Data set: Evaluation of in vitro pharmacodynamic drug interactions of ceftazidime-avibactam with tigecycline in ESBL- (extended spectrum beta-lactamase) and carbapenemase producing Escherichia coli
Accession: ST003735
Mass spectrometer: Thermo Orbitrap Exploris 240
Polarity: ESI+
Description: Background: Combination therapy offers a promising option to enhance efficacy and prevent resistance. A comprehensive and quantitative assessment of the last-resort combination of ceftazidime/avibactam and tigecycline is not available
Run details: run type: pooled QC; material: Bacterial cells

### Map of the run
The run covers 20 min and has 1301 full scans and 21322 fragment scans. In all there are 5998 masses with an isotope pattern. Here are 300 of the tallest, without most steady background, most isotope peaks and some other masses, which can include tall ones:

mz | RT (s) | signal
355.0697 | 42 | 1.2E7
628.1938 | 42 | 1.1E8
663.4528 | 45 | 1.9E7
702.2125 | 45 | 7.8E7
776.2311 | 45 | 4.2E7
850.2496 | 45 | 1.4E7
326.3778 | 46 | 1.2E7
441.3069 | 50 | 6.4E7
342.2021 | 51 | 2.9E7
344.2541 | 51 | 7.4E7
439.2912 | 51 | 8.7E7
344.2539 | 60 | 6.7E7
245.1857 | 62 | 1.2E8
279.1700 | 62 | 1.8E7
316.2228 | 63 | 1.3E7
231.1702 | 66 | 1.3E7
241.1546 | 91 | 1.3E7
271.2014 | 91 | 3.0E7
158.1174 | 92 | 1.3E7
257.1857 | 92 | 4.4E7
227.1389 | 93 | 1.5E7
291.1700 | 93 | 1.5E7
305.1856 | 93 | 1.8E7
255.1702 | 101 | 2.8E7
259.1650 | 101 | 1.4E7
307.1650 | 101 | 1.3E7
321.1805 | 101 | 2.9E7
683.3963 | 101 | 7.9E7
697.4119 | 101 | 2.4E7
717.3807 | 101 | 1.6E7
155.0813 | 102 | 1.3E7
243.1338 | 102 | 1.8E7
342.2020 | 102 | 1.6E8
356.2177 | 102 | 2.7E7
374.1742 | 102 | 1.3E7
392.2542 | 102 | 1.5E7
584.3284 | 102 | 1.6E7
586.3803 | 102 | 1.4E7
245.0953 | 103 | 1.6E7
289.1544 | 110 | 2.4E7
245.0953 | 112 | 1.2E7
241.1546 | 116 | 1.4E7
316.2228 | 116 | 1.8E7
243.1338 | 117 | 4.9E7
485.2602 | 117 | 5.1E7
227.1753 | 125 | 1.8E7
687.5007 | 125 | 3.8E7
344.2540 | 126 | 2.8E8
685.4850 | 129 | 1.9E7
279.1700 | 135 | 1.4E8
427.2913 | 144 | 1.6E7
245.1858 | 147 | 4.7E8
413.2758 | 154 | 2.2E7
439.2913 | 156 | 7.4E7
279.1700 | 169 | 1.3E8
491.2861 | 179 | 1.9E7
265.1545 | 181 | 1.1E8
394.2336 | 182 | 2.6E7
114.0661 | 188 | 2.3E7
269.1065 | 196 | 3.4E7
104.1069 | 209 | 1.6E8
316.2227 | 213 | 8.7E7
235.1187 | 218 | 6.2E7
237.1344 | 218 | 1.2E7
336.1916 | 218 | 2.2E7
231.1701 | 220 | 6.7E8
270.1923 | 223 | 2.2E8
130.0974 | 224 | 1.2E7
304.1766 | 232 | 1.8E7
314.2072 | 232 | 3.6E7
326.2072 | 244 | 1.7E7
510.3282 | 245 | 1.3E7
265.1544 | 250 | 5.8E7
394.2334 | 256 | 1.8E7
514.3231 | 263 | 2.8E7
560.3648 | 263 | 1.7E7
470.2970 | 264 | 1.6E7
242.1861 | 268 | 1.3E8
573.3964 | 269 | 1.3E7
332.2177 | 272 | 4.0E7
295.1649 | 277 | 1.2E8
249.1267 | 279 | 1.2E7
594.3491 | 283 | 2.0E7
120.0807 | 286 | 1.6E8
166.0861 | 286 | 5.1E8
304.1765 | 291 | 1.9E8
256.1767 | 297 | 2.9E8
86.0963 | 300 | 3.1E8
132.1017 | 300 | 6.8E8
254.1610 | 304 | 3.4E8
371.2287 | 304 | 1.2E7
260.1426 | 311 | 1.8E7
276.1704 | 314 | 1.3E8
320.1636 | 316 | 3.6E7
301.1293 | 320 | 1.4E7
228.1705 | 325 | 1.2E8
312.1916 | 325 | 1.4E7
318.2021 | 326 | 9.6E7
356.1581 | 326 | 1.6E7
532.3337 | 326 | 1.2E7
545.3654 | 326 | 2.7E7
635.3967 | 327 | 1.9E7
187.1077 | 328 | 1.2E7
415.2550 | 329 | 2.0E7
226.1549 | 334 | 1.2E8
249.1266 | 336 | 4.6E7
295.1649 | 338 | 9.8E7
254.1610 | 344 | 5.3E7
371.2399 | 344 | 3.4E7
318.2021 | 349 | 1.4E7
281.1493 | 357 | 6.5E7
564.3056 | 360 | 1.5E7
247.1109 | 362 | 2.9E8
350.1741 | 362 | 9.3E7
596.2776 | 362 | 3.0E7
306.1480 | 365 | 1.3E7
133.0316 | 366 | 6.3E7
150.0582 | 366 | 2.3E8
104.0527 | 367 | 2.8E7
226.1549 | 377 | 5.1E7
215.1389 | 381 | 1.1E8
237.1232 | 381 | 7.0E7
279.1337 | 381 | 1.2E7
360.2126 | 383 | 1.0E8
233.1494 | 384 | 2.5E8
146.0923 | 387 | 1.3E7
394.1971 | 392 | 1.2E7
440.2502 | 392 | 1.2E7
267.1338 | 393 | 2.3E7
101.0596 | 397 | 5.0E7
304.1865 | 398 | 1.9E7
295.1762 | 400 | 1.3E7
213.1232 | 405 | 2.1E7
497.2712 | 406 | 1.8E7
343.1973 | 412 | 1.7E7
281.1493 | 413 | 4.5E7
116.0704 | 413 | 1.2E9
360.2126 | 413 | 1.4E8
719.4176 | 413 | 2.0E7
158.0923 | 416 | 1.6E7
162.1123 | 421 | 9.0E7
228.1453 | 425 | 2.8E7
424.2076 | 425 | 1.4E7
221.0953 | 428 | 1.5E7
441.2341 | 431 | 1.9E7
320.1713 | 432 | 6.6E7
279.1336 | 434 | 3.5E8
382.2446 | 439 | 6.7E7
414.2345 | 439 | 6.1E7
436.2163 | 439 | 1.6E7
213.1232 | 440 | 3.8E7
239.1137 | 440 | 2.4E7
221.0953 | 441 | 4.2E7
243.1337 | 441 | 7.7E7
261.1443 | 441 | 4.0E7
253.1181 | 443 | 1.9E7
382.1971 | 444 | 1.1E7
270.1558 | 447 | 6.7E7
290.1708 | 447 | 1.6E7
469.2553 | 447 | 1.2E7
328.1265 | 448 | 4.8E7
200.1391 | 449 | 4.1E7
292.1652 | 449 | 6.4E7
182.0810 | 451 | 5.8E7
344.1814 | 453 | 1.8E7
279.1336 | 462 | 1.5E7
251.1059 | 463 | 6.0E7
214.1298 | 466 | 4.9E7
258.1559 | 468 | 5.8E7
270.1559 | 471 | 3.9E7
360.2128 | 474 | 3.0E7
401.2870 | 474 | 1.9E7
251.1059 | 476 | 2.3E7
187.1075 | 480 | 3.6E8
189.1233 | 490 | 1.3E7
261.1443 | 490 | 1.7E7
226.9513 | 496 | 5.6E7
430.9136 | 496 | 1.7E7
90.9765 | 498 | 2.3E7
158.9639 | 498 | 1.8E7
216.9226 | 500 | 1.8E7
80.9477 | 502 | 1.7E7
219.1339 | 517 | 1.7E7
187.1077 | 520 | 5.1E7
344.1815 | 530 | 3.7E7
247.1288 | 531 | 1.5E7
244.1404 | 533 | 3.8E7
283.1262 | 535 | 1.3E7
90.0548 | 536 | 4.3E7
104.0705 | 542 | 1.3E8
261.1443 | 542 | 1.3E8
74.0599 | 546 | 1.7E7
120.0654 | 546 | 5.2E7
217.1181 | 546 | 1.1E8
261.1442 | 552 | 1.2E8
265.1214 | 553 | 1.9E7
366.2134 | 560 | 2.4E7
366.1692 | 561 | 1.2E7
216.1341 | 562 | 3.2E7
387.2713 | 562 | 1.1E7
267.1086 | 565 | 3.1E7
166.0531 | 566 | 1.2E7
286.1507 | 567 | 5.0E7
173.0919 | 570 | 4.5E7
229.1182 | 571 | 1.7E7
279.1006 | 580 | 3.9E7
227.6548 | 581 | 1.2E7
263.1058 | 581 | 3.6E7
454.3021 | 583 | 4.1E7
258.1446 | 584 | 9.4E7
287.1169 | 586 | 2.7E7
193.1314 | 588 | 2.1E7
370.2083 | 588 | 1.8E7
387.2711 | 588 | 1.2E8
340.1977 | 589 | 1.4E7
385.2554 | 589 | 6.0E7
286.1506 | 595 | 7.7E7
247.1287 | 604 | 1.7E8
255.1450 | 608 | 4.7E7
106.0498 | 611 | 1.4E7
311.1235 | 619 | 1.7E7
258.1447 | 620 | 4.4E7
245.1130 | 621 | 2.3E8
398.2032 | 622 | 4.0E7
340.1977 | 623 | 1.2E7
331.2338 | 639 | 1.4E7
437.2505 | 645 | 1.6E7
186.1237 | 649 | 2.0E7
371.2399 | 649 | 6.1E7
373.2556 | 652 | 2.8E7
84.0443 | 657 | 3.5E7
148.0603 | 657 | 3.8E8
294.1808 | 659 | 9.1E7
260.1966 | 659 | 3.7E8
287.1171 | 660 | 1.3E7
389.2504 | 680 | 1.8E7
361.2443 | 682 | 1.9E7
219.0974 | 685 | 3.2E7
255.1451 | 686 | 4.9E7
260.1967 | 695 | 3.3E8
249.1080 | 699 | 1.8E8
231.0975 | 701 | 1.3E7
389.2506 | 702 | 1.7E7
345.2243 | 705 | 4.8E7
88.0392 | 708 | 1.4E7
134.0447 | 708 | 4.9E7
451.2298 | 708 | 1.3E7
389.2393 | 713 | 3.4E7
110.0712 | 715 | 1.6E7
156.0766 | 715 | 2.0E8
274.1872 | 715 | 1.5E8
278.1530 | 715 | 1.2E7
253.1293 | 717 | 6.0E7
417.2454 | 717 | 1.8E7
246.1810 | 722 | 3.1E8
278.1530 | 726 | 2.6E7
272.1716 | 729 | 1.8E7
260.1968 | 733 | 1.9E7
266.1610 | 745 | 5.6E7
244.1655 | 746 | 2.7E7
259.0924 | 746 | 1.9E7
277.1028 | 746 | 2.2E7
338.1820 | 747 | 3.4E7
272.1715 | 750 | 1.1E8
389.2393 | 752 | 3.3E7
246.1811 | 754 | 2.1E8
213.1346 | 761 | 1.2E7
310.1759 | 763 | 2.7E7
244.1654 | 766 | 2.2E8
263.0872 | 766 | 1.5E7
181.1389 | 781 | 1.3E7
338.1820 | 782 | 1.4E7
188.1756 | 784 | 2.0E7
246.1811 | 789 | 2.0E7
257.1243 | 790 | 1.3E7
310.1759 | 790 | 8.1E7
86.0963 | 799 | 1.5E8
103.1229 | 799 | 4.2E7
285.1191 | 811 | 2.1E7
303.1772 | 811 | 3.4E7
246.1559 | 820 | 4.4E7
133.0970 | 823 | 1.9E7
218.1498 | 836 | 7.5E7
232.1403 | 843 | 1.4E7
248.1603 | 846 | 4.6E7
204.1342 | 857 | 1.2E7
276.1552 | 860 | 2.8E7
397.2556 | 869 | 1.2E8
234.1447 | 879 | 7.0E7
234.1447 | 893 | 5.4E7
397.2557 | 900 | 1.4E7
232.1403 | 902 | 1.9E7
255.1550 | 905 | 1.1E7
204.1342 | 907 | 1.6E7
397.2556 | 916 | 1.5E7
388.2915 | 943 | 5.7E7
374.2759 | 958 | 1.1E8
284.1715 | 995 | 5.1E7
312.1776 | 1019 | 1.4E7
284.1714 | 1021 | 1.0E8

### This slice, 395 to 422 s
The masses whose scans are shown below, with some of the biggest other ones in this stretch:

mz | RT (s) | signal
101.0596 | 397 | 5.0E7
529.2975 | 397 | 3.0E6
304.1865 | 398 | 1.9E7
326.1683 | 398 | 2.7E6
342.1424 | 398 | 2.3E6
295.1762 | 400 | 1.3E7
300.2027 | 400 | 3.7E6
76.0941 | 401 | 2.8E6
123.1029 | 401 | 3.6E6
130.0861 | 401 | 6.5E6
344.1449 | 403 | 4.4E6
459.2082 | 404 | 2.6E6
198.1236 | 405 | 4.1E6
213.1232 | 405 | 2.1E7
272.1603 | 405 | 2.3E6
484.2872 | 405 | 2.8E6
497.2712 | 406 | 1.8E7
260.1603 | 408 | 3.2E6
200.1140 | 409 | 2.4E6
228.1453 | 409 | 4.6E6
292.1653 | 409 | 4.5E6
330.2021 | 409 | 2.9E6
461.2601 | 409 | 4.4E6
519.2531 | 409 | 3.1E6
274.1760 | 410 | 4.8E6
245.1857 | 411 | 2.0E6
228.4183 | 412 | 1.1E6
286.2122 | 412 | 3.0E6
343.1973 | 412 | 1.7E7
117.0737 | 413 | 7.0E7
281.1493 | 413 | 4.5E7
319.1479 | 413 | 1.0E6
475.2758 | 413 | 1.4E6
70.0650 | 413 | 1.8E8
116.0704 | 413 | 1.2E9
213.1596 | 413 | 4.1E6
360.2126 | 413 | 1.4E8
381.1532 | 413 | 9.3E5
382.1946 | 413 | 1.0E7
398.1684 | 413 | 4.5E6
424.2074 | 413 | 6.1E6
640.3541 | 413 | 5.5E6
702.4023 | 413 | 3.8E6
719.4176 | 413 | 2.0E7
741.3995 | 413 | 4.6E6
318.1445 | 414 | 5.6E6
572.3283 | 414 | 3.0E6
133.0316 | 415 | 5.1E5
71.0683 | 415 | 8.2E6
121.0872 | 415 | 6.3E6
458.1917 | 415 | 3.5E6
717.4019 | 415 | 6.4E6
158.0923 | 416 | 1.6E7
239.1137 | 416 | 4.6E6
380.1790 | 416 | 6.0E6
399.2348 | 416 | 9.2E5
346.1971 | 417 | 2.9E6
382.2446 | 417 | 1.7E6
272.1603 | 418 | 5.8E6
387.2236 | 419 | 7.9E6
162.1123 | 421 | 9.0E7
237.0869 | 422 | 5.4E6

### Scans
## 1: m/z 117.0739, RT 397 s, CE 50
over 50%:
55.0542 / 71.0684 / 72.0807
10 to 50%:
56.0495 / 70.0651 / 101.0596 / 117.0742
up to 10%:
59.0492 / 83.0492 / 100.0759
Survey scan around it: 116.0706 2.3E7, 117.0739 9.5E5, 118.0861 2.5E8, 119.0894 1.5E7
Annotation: Composition C5H10NO2+; not identified further. Likely class: Carboxylic acids and derivatives. What was isolated is the M+1 isotope of that ion.

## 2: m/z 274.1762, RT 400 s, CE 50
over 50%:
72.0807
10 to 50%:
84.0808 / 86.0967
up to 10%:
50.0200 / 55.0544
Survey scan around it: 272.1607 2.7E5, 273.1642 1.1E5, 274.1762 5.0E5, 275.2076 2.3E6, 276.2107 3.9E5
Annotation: Ion formula probably C12H24N3O4+. Likely class: Carboxylic acids and derivatives.
Assigned peaks:
- 86.0967 C5H12N+
- 84.0808 C5H10N+
- 72.0807 C4H10N+
- 55.0544 C4H7+

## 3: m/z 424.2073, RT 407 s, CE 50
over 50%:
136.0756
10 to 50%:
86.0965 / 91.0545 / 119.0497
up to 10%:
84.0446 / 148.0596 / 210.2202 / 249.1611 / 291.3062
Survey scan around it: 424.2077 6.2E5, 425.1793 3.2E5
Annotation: Tentatively Tyr-Ile-Glu, CCC(C)C(NC(=O)C(N)Cc1ccc(O)cc1)C(=O)NC(CCC(=O)O)C(=O)O or a related isomer (C20H29N3O7, [M+H]+). Likely class: Polypeptides.
Assigned peaks:
- 148.0596 C5H10NO4+
- 136.0756 C8H10NO+
- 119.0497 C8H7O+
- 91.0545 C7H7+
- 86.0965 C5H12N+
- 84.0446 C4H6NO+

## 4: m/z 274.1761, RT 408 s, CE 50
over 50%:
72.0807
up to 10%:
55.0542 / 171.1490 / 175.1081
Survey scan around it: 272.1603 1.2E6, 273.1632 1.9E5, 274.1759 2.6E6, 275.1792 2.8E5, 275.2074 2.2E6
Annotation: Tentatively Val-Val-Gly, CC(C)C(N)C(=O)NC(C(=O)NCC(=O)O)C(C)C or a related isomer (C12H23N3O4, [M+H]+).
Assigned peaks:
- 171.1490 C9H19N2O+
- 72.0807 C4H10N+
- 55.0542 C4H7+

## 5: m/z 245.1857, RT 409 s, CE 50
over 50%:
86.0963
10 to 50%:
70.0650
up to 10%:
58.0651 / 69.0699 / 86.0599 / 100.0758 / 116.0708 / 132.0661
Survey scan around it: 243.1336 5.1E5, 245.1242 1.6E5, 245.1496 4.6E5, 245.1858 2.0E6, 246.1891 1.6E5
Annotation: Tentatively H-Leu-Ile-OH, CCC(C)C(NC(=O)C(N)CC(C)C)C(=O)O or a related isomer (C12H24N2O3, [M+H]+). Likely class: Carboxylic acids and derivatives.
Assigned peaks:
- 132.0661 C5H10NO3+
- 86.0963 C5H12N+
- 70.0650 C4H8N+
- 69.0699 C5H9+
- 58.0651 C3H8N+

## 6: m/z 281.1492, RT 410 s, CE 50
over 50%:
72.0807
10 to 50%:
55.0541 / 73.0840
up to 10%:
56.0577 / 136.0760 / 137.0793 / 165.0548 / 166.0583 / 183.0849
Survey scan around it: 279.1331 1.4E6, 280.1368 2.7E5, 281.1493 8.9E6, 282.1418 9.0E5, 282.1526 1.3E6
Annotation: Likely Val-Tyr, CC(C)C(N)C(=O)NC(Cc1ccc(O)cc1)C(=O)O or a close isomer (C14H20N2O4, [M+H]+). Likely class: Carboxylic acids and derivatives.
Assigned peaks:
- 136.0760 C8H10NO+
- 72.0807 C4H10N+
- 55.0541 C4H7+

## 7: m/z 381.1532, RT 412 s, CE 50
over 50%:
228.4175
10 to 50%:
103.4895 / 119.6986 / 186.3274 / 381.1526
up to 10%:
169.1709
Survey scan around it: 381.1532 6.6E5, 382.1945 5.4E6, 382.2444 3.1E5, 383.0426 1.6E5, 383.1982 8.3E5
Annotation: Composition C15H26KN4O5+; not identified further. This ion alone may not settle the call. Much of the strong signal is not assigned to this ion.

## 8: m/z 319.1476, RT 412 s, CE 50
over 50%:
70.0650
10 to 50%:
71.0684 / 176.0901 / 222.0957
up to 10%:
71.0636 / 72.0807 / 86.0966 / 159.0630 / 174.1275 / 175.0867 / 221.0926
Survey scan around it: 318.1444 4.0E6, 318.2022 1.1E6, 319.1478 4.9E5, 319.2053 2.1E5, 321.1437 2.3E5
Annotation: Ion formula probably C16H20N3O4+. What was isolated is the M+1 isotope of that ion.

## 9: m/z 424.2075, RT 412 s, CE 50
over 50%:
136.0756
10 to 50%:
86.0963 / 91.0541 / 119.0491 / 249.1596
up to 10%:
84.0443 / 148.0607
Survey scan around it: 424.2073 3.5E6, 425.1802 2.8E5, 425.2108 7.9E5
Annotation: Tentatively Tyr-Ile-Glu, CCC(C)C(NC(=O)C(N)Cc1ccc(O)cc1)C(=O)NC(CCC(=O)O)C(=O)O or a related isomer (C20H29N3O7, [M+H]+). Likely class: Polypeptides.
Assigned peaks:
- 249.1596 C14H21N2O2+
- 148.0607 C5H10NO4+
- 136.0756 C8H10NO+
- 119.0491 C8H7O+
- 91.0541 C7H7+
- 86.0963 C5H12N+
- 84.0443 C4H6NO+

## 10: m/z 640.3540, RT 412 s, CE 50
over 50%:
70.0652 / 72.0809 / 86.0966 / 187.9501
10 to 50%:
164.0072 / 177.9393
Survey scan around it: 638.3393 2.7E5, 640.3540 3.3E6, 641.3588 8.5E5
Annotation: Ion formula probably C26H46N11O8+. This ion alone may not settle the call.
Assigned peaks:
- 86.0966 C5H12N+
- 72.0809 C4H10N+
- 70.0652 C4H8N+

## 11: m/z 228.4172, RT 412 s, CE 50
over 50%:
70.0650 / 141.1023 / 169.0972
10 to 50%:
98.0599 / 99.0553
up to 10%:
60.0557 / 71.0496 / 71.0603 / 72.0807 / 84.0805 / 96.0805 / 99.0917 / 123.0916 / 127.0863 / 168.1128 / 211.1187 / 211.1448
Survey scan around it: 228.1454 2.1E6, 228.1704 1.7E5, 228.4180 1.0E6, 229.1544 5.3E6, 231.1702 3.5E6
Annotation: Unknown. The spectrum may be mixed.

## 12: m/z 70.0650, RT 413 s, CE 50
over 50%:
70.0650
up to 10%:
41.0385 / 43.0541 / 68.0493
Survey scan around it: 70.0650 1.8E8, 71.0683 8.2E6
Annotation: Composition C4H8N+; not identified further.
Assigned peaks:
- 70.0650 precursor
- 43.0541 C3H7+
- 41.0385 C3H5+

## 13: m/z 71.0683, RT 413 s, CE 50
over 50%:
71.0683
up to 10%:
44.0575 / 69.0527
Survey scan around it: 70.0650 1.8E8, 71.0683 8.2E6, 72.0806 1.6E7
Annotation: Composition C4H8N+; not identified further. What was isolated is the M+1 isotope of that ion.

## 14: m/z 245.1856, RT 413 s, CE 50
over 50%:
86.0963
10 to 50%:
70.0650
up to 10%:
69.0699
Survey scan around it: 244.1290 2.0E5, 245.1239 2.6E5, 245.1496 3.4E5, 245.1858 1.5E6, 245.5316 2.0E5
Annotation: Tentatively H-Leu-Ile-OH, CCC(C)C(NC(=O)C(N)CC(C)C)C(=O)O or a related isomer (C12H24N2O3, [M+H]+). Likely class: Carboxylic acids and derivatives.
Assigned peaks:
- 86.0963 C5H12N+
- 70.0650 C4H8N+
- 69.0699 C5H9+

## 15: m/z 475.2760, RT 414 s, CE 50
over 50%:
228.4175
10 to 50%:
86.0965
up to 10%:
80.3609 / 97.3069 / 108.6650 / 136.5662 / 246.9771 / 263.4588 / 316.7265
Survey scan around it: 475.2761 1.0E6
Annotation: Ion formula probably C21H39N4O8+. A better scan would help confirm this. Much of the strong signal is not assigned to this ion.

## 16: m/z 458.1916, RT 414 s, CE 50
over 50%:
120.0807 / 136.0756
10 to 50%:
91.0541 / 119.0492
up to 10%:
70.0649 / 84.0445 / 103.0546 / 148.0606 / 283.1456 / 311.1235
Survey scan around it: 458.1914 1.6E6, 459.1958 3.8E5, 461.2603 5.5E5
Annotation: Likely Phe-Tyr-Glu, NC(Cc1ccccc1)C(=O)NC(Cc1ccc(O)cc1)C(=O)NC(CCC(=O)O)C(=O)O or a close isomer (C23H27N3O7, [M+H]+). Likely class: Polypeptides.
Assigned peaks:
- 136.0756 C8H10NO+
- 120.0807 C8H10N+
- 119.0492 C8H7O+
- 103.0546 C8H7+
- 91.0541 C7H7+
- 84.0445 C4H6NO+

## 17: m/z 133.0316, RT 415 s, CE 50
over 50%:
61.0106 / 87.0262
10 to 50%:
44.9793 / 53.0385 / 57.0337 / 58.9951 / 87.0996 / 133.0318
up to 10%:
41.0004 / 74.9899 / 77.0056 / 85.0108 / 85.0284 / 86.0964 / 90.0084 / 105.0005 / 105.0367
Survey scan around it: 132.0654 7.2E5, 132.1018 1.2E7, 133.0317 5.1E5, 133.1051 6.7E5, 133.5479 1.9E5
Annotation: Ion C5H9O2S+, likely [M+H]+ of C5H8O2S; structure open. The spectrum may be mixed.
Ranked candidates for C5H8O2S [M+H]+:
- 3-methylsulfanyloxolan-2-one, CSC1CCOC1=O (0.19)
- other (0.81)
Assigned peaks:
- 133.0318 precursor
- 105.0005 C3H5O2S+
- 87.0262 C4H7S+
- 85.0284 C4H5O2+
- 85.0108 C4H5S+
- 77.0056 C2H5OS+
- 74.9899 C2H3OS+
- 61.0106 C2H5S+
- 58.9951 C2H3S+
- 57.0337 C3H5O+
- 53.0385 C4H5+
- 44.9793 CHS+

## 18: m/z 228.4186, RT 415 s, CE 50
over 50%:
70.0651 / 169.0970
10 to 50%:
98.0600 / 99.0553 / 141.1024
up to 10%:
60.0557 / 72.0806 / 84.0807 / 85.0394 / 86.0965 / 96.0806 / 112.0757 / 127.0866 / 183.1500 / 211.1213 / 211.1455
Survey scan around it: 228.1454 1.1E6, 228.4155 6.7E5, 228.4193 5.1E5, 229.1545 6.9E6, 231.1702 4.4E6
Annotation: Not annotated. The spectrum may be mixed.

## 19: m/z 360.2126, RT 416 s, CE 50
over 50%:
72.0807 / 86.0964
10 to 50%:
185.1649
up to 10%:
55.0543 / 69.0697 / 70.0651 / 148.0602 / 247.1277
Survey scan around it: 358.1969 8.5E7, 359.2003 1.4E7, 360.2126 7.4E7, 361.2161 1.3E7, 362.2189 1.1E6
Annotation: Tentatively Ile-Val-Glu, CCC(C)C(N)C(=O)NC(C(=O)NC(CCC(=O)O)C(=O)O)C(C)C or a related isomer (C16H29N3O6, [M+H]+). Likely class: Polypeptides.
Ranked candidates for C16H29N3O6 [M+H]+:
- Ile-Val-Glu, CCC(C)C(N)C(=O)NC(C(=O)NC(CCC(=O)O)C(=O)O)C(C)C (0.42)
- Leu-Val-Glu, CC(C)CC(N)C(=O)NC(C(=O)NC(CCC(=O)O)C(=O)O)C(C)C (0.06)
- Val-Ile-Glu, CCC(C)C(NC(=O)C(N)C(C)C)C(=O)NC(CCC(=O)O)C(=O)O (0.04)
- other (0.48)
Assigned peaks:
- 185.1649 C10H21N2O+
- 148.0602 C5H10NO4+
- 86.0964 C5H12N+
- 72.0807 C4H10N+
- 70.0651 C4H8N+
- 69.0697 C5H9+
- 55.0543 C4H7+

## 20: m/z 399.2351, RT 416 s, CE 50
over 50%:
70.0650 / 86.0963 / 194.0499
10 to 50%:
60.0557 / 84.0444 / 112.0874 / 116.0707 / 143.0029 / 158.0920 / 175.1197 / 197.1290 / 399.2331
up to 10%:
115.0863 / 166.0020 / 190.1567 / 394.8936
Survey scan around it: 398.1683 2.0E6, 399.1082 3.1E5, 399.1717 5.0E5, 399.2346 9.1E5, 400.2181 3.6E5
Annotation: Ion C17H31N6O5+, likely [M+H]+ of C17H30N6O5; structure open.
Ranked candidates for C17H30N6O5 [M+H]+:
- CC(C)CC(NC(=O)C1CCC(=O)N1)C(=O)NC(CCCN=C(N)N)C(=O)O (0.23)
- Pyroglutamylisoleucylarginine, CCC(C)C(NC(=O)C1CCC(=O)N1)C(=O)NC(CCCN=C(N)N)C(=O)O (0.06)
- other (0.71)
Assigned peaks:
- 399.2331 precursor
- 197.1290 C10H17N2O2+
- 175.1197 C6H15N4O2+
- 158.0920 C6H12N3O2+
- 116.0707 C5H10NO2+
- 115.0863 C5H11N2O+
- 112.0874 C5H10N3+
- 86.0963 C5H12N+
- 84.0444 C4H6NO+
- 70.0650 C4H8N+

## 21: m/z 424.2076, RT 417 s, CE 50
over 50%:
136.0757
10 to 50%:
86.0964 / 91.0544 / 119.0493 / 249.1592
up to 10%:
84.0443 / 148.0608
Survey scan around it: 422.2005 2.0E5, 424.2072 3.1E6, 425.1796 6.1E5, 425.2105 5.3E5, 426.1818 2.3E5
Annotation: Tentatively Tyr-Ile-Glu, CCC(C)C(NC(=O)C(N)Cc1ccc(O)cc1)C(=O)NC(CCC(=O)O)C(=O)O or a related isomer (C20H29N3O7, [M+H]+). Likely class: Polypeptides.
Assigned peaks:
- 249.1592 C14H21N2O2+
- 136.0757 C8H10NO+
- 119.0493 C8H7O+
- 91.0544 C7H7+
- 86.0964 C5H12N+
- 84.0443 C4H6NO+

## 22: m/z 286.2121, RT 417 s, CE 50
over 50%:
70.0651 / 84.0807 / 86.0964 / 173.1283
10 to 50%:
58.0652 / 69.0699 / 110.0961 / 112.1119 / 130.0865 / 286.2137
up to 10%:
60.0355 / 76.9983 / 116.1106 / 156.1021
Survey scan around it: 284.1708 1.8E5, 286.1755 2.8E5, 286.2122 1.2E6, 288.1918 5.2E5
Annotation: Ion formula probably C14H28N3O3+. Likely class: Carboxylic acids and derivatives.
Assigned peaks:
- 286.2137 precursor
- 173.1283 C8H17N2O2+
- 156.1021 C8H14NO2+
- 130.0865 C6H12NO2+
- 112.1119 C7H14N+
- 110.0961 C7H12N+
- 86.0964 C5H12N+
- 84.0807 C5H10N+
- 70.0651 C4H8N+
- 69.0699 C5H9+
- 58.0652 C3H8N+

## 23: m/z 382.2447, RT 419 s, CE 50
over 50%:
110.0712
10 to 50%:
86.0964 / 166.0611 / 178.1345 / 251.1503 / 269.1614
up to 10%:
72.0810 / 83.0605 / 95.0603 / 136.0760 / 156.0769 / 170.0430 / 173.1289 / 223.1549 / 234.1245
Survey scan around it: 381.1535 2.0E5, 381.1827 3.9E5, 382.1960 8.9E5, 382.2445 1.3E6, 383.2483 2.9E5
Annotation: Ion C18H32N5O4+, likely [M+H]+ of C18H31N5O4; structure open. Likely class: Polypeptides.
Ranked candidates for C18H31N5O4 [M+H]+:
- CC(C)CC(N)C(=O)NC(Cc1cnc[nH]1)C(=O)NC(CC(C)C)C(=O)O (0.15)
- CCC(C)C(NC(=O)C(Cc1cnc[nH]1)NC(=O)C(N)CC(C)C)C(=O)O (0.09)
- CCC(C)C(N)C(=O)NC(Cc1cnc[nH]1)C(=O)NC(CC(C)C)C(=O)O (0.05)
- CCC(C)C(N)C(=O)NC(Cc1cnc[nH]1)C(=O)NC(C(=O)O)C(C)CC (0.04)
- other (0.67)
Assigned peaks:
- 269.1614 C12H21N4O3+
- 251.1503 C12H19N4O2+
- 223.1549 C11H19N4O+
- 178.1345 C10H16N3+
- 173.1289 C8H17N2O2+
- 166.0611 C7H8N3O2+
- 156.0769 C6H10N3O2+
- 136.0760 C8H10NO+
- 110.0712 C5H8N3+
- 95.0603 C5H7N2+
- 86.0964 C5H12N+
- 83.0605 C4H7N2+
- 72.0810 C4H10N+

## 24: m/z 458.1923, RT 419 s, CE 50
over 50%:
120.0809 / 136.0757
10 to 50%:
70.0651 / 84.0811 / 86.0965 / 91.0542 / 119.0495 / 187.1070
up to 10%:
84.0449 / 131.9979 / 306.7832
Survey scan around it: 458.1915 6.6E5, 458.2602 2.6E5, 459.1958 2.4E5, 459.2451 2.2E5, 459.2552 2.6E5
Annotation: Tentatively Phe-Tyr-Glu, NC(Cc1ccccc1)C(=O)NC(Cc1ccc(O)cc1)C(=O)NC(CCC(=O)O)C(=O)O or a related isomer (C23H27N3O7, [M+H]+). Likely class: Polypeptides.
Assigned peaks:
- 187.1070 C8H15N2O3+
- 136.0757 C8H10NO+
- 120.0809 C8H10N+
- 119.0495 C8H7O+
- 91.0542 C7H7+
- 86.0965 C5H12N+
- 84.0811 C5H10N+
- 84.0449 C4H6NO+
- 70.0651 C4H8N+

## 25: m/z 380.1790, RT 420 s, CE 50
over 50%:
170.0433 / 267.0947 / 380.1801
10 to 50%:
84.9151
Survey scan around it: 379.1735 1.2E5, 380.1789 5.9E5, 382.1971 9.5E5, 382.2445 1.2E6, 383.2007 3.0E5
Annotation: Composition C16H27N3NaO6+; not identified further. A better scan would help confirm this.
Ranked candidates for C16H27N3O6 [M+Na]+:
- Glu-Pro-Ile, CCC(C)C(NC(=O)C1CCCN1C(=O)C(N)CCC(=O)O)C(=O)O (0.08)
- COC(=O)C(CC(=O)O)NC(=O)C1CCCN1C(=O)C(N)CC(C)C (in silico) (0.06)
- Ile-Pro-Glu, CCC(C)C(N)C(=O)N1CCCC1C(=O)NC(CCC(=O)O)C(=O)O (0.06)
- other (0.80)
Assigned peaks:
- 380.1801 precursor
- 267.0947 C10H16N2NaO5+
- 170.0433 C5H9NNaO4+

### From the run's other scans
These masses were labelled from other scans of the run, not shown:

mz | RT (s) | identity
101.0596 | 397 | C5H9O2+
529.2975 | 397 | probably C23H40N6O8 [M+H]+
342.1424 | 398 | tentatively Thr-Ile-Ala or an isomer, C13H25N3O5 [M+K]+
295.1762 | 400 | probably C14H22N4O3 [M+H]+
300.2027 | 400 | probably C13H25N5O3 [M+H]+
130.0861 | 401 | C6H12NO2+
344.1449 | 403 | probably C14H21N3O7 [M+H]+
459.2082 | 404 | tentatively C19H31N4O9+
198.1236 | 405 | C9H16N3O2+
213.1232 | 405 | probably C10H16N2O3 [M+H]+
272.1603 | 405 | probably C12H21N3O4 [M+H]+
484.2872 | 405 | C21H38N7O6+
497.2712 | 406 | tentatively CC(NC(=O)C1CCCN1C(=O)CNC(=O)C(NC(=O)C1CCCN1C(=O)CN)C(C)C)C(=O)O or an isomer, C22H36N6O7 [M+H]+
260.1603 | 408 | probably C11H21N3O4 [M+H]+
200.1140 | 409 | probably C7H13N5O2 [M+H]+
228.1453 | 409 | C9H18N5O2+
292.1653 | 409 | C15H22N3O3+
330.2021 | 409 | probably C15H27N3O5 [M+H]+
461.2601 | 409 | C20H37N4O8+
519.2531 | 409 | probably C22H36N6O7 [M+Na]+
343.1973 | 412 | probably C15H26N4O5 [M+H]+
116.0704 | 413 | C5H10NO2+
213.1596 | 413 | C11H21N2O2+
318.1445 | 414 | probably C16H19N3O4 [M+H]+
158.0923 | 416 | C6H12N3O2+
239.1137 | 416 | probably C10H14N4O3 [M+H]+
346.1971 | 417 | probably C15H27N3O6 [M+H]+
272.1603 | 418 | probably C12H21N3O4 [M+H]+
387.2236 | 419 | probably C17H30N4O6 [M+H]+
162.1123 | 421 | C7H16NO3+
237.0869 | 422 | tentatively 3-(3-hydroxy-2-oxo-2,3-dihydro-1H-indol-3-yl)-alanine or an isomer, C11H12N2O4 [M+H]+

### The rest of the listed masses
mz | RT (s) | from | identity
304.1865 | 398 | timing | probably [M+H]+ of the molecule that gives 342.1424 (tentatively Thr-Ile-Ala or an isomer)
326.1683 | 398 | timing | probably [M+Na]+ of the molecule that gives 342.1424 (tentatively Thr-Ile-Ala or an isomer)
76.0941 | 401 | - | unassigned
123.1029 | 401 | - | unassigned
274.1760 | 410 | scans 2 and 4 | tentatively Val-Val-Gly or an isomer, C12H23N3O4 [M+H]+
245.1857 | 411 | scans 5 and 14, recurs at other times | tentatively H-Leu-Ile-OH or an isomer, C12H24N2O3 [M+H]+ (perhaps background, or a peak's tail)
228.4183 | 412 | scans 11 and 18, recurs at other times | unassigned (perhaps background, or a peak's tail)
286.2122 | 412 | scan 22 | tentatively C14H28N3O3+
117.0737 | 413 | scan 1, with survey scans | probably an isotope peak of 116.0704
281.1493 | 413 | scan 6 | likely Val-Tyr or an isomer, C14H20N2O4 [M+H]+
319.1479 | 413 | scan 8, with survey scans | probably an isotope peak of 318.1445
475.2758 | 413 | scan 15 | tentatively C21H39N4O8+ (the spectrum may be mixed)
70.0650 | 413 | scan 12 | C4H8N+
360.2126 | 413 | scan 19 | tentatively Ile-Val-Glu or an isomer, C16H29N3O6 [M+H]+
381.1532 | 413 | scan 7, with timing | probably [M+K]+ of the molecule that gives 343.1973 (C15H26N4O5)
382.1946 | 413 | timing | probably [M+Na]+ of the molecule that gives 360.2126 (tentatively Ile-Val-Glu or an isomer)
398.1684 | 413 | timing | probably [M+K]+ of the molecule that gives 360.2126 (tentatively Ile-Val-Glu or an isomer)
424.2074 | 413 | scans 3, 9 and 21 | tentatively Tyr-Ile-Glu or an isomer, C20H29N3O7 [M+H]+
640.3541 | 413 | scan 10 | tentatively C26H46N11O8+
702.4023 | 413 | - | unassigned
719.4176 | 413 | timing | probably [2M+H]+ of the molecule that gives 360.2126 (tentatively Ile-Val-Glu or an isomer)
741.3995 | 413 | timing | probably [2M+Na]+ of the molecule that gives 360.2126 (tentatively Ile-Val-Glu or an isomer)
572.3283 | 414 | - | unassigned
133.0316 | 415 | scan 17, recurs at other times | probably C5H8O2S [M+H]+ (the spectrum may be mixed) (perhaps background, or a peak's tail)
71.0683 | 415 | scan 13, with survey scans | probably an isotope peak of 70.0650
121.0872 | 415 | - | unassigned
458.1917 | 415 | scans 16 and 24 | likely Phe-Tyr-Glu or an isomer, C23H27N3O7 [M+H]+
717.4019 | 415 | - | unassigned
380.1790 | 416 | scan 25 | probably C16H27N3NaO6+
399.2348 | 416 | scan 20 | probably C17H30N6O5 [M+H]+
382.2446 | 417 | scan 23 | probably C18H31N5O4 [M+H]+

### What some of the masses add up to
- At 398 s, 3 masses probably come from one molecule, tentatively Thr-Ile-Ala or an isomer (C13H25N3O5): 342.1424 [M+K]+, 304.1865 [M+H]+ and 326.1683 [M+Na]+.
- At 412 s, 2 masses probably come from one molecule, C15H26N4O5: 343.1973 [M+H]+ and 381.1532 [M+K]+.
- At 413 s, 5 masses probably come from one molecule, tentatively Ile-Val-Glu or an isomer (C16H29N3O6): 360.2126 [M+H]+, 382.1946 [M+Na]+, 398.1684 [M+K]+, 719.4176 [2M+H]+ and 741.3995 [2M+Na]+.